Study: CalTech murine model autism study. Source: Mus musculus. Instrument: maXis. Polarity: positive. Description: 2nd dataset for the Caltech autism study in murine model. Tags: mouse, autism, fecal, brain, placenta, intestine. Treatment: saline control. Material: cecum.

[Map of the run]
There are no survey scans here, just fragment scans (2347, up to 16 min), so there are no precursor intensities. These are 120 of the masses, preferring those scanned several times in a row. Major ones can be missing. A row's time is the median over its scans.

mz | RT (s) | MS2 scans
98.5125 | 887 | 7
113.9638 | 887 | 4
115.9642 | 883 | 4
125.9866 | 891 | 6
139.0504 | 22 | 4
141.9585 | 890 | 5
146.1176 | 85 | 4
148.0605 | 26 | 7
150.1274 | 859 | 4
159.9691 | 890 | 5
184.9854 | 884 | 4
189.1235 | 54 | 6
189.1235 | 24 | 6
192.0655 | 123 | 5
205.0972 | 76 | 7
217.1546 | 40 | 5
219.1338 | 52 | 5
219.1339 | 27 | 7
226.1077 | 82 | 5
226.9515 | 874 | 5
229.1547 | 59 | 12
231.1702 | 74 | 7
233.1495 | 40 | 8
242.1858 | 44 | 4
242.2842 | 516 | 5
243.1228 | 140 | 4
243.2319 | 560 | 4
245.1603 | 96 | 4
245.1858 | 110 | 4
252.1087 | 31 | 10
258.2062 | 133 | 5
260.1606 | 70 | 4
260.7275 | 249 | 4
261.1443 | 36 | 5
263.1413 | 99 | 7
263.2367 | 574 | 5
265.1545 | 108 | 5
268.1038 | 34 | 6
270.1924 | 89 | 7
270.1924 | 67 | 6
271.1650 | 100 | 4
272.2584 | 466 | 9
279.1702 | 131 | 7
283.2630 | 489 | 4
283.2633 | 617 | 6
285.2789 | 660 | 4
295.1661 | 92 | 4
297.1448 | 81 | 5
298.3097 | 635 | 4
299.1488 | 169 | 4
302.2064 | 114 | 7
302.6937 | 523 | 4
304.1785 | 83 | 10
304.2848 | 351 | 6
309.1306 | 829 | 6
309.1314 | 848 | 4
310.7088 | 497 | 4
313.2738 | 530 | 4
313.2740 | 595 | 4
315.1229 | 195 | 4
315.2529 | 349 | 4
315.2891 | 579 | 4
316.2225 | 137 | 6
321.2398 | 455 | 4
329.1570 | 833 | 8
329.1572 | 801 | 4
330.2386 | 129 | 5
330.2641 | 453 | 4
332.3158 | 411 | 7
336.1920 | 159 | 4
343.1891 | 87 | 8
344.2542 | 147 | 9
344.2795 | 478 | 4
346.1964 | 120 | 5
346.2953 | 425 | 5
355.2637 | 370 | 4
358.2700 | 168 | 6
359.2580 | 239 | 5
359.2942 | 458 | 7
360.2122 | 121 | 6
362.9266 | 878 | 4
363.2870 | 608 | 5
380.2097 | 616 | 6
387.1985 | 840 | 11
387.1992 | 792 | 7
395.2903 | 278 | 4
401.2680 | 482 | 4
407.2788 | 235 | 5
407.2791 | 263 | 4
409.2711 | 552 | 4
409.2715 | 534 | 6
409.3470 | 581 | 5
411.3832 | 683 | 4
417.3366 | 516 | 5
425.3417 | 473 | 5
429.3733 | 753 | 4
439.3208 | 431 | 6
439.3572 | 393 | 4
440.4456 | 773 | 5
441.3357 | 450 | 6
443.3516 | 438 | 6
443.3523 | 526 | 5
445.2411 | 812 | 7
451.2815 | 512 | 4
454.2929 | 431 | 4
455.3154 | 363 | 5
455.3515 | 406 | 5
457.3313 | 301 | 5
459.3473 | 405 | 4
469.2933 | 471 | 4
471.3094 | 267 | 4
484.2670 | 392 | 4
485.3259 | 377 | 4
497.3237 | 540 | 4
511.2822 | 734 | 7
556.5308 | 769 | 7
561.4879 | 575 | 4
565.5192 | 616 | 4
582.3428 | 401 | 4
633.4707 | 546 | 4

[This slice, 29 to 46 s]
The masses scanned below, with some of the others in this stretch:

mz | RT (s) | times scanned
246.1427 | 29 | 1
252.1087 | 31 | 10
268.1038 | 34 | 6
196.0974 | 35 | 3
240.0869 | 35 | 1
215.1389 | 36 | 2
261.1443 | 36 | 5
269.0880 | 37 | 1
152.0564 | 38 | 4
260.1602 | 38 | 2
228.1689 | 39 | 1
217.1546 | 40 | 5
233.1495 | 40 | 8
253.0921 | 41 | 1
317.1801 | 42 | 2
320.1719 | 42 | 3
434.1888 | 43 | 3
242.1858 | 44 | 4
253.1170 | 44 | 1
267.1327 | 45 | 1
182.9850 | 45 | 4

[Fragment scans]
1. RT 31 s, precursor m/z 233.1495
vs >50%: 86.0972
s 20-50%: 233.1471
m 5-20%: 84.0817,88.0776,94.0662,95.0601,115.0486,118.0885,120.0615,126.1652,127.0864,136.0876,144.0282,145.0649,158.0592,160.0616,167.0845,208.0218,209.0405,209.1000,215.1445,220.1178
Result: Tentative composition C10H21N2O4+. (p = 0.90). Class: Carboxylic acids and derivatives.
Fragment ions:
- 233.1471 C10H21N2O4+ precursor
- 136.0876 C9H12O+•
- 127.0864 C6H11N2O+
- 95.0601 C5H7N2+
- 86.0972 C5H12N+
- 84.0817 C5H10N+

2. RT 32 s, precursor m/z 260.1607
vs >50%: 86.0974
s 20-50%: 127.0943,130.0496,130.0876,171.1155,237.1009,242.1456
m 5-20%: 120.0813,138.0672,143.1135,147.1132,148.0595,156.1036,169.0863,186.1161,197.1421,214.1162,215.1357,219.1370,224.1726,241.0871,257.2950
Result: Low-mass fragments fit 169.0863 C9H13O3+, 147.1132 C6H15N2O2+, 130.0496 C5H8NO3+, 120.0813 C8H10N+. Often a marker: 120.0813 (phenylalanine immonium); isomers are possible.

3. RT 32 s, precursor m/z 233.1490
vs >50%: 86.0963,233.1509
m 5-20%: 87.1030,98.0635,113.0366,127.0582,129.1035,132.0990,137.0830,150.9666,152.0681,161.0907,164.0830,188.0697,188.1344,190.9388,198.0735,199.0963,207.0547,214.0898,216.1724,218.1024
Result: Tentative composition C10H21N2O4+.

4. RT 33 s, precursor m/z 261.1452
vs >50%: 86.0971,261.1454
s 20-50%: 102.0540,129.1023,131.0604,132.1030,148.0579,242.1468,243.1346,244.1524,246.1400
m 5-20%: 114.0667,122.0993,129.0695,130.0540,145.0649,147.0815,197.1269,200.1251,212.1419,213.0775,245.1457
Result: Tentative composition C11H21N2O5+. This scan alone may not settle the call.

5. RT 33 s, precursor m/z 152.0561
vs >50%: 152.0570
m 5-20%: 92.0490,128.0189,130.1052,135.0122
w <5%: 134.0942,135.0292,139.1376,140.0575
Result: Ion formula C5H6N5O+; adduct and structure open. This scan alone may not settle the call.

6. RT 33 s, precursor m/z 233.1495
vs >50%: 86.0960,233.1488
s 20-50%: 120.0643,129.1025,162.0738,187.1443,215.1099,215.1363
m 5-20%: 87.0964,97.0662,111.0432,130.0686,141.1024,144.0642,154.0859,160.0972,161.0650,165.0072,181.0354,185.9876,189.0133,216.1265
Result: Likely formula C10H20N2O4 ([M+H]+, ion C10H21N2O4+). (p = 0.86). Class: Carboxylic acids and derivatives.
Fragment ions:
- 233.1488 C10H21N2O4+ precursor
- 187.1443 C9H19N2O2+ (CH2O2 lost)
- 160.0972 C7H14NO3+ (C3H7NO lost)
- 154.0859 C8H12NO2+
- 141.1024 C7H13N2O+ (C3H8O3 lost)
- 129.1025 C6H13N2O+
- 111.0432 C6H7O2+
- 86.0960 C5H12N+

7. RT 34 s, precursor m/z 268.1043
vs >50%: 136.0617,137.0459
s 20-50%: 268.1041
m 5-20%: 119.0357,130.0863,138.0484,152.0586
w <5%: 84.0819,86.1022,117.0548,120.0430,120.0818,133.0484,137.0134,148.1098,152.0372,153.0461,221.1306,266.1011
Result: Likely Adenosine, Nc1ncnc2c1ncn2C1OC(CO)C(O)C1O (C10H13N5O4, [M+H]+). (p = 0.76). Class: Purine nucleosides.
Candidates for C10H13N5O4 [M+H]+, with the chance of each:
- Adenosine, Nc1ncnc2c1ncn2C1OC(CO)C(O)C1O (0.76)
- something else (0.24)
Fragment ions:
- 268.1041 C10H14N5O4+ precursor
- 152.0586 C7H8N2O2+•
- 137.0459 C5H5N4O+
- 136.0617 C5H6N5+ protonated adenine
- 130.0863 C6H12NO2+
- 119.0357 C5H3N4+

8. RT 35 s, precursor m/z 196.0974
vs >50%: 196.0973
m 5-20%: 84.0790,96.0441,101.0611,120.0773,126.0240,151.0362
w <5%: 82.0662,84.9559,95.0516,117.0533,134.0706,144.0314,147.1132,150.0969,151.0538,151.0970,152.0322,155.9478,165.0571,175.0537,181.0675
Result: Tentative composition C10H14NO3+. This scan alone may not settle the call.

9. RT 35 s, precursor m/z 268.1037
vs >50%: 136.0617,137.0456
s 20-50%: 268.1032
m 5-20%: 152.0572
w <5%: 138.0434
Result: [M+H]+ of C10H13N5O4; best candidate, uncertain: Adenosine, Nc1ncnc2c1ncn2C1OC(CO)C(O)C1O. (p = 0.64). Class: Purine nucleosides.
Candidates for C10H13N5O4 [M+H]+, with the chance of each:
- Adenosine, Nc1ncnc2c1ncn2C1OC(CO)C(O)C1O (0.64)
- 2'-Deoxyguanosine, N=c1nc(O)c2ncn(C3CC(O)C(CO)O3)c2[nH]1 (0.03)
- something else (0.33)
Fragment ions:
- 268.1032 C10H14N5O4+ precursor
- 152.0572 C5H6N5O+
- 137.0456 C5H5N4O+
- 136.0617 C5H6N5+

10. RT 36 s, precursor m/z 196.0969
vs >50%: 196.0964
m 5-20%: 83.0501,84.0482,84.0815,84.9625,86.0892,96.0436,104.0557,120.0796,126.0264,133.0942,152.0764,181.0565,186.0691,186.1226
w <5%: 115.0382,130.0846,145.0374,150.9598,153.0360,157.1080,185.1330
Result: Tentative composition C10H14NO3+. This scan alone may not settle the call.

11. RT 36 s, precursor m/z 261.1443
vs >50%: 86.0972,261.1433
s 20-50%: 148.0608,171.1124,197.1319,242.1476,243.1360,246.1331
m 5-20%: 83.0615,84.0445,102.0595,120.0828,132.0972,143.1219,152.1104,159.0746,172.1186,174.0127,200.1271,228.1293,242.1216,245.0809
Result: Likely formula C11H20N2O5 ([M+H]+, ion C11H21N2O5+).

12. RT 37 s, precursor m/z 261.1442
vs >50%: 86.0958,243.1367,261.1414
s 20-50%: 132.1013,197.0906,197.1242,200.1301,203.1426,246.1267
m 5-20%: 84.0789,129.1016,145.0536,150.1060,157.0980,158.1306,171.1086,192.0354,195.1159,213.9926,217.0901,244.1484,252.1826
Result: Losses from the precursor: C5H7NO3 to 132.1013, C5H8O4 to 129.1016.

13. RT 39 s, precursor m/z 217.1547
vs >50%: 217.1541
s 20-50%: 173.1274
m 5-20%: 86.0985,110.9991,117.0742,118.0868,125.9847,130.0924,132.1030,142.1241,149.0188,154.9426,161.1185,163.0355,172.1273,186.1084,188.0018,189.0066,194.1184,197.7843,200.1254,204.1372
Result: Tentative composition C10H21N2O3+. This scan alone may not settle the call.

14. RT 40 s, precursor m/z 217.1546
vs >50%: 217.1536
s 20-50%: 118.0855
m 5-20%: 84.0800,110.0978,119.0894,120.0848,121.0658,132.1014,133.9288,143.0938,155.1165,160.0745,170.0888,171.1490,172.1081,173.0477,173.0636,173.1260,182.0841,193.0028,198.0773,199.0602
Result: Tentative composition C10H21N2O3+.

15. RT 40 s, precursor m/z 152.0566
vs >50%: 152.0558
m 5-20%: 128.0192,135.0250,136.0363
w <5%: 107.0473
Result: Tentative composition C5H6N5O+.

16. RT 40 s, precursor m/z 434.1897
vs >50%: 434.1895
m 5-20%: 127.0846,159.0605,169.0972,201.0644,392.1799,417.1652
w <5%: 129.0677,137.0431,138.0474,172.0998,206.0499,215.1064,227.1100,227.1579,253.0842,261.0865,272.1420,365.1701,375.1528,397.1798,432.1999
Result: Losses from the precursor: C2H2O to 392.1799. Low-mass fragments fit 169.0972 C8H13N2O2+.

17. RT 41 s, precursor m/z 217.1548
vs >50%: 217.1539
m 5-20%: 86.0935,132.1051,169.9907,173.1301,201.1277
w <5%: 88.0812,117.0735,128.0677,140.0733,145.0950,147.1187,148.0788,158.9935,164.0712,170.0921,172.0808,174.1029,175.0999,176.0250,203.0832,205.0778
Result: Tentative composition C10H21N2O3+. This scan alone may not settle the call.

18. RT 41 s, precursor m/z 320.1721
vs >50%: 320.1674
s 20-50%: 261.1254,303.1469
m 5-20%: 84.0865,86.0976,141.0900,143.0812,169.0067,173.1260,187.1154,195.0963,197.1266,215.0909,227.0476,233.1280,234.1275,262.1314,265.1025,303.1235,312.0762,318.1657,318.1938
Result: Losses from the precursor: NH3 to 303.1469. Low-mass fragments fit 143.0812 C6H11N2O2+.

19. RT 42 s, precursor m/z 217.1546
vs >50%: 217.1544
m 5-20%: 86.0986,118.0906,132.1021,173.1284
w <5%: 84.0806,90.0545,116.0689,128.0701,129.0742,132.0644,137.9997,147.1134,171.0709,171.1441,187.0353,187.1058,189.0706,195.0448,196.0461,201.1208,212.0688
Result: Likely formula C10H20N2O3 ([M+H]+, ion C10H21N2O3+).

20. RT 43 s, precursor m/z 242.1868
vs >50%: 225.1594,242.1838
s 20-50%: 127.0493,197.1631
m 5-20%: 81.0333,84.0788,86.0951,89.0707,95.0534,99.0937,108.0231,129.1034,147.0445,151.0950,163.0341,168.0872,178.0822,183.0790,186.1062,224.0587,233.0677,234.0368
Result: Losses from the precursor: NH3 to 225.1594. Low-mass fragments fit 89.0707 C3H9N2O+, 81.0333 C5H5O+.

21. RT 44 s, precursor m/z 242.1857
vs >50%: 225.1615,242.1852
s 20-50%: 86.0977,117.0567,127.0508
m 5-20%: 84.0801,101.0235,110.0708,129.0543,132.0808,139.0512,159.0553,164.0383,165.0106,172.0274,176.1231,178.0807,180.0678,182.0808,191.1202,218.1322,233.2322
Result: Low-mass fragments fit 127.0508 C5H7N2O2+, 110.0708 C5H8N3+.

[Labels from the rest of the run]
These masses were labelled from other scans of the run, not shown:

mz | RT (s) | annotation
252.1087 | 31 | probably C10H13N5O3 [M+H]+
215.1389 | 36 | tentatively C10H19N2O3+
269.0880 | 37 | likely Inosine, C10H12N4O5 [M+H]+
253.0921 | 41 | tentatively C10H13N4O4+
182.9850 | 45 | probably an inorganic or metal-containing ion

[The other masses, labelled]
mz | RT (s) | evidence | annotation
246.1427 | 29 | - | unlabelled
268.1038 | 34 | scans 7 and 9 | likely Adenosine, C10H13N5O4 [M+H]+
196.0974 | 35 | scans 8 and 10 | tentatively C10H14NO3+
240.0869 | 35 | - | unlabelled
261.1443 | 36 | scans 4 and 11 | probably C11H20N2O5 [M+H]+
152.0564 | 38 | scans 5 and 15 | probably C5H6N5O+
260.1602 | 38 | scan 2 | unlabelled
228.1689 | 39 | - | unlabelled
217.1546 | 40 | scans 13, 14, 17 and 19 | probably C10H20N2O3 [M+H]+
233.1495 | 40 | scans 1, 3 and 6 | probably C10H20N2O4 [M+H]+
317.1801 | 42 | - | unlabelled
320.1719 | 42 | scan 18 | unlabelled
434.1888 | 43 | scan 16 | unlabelled
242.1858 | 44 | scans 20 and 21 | unlabelled
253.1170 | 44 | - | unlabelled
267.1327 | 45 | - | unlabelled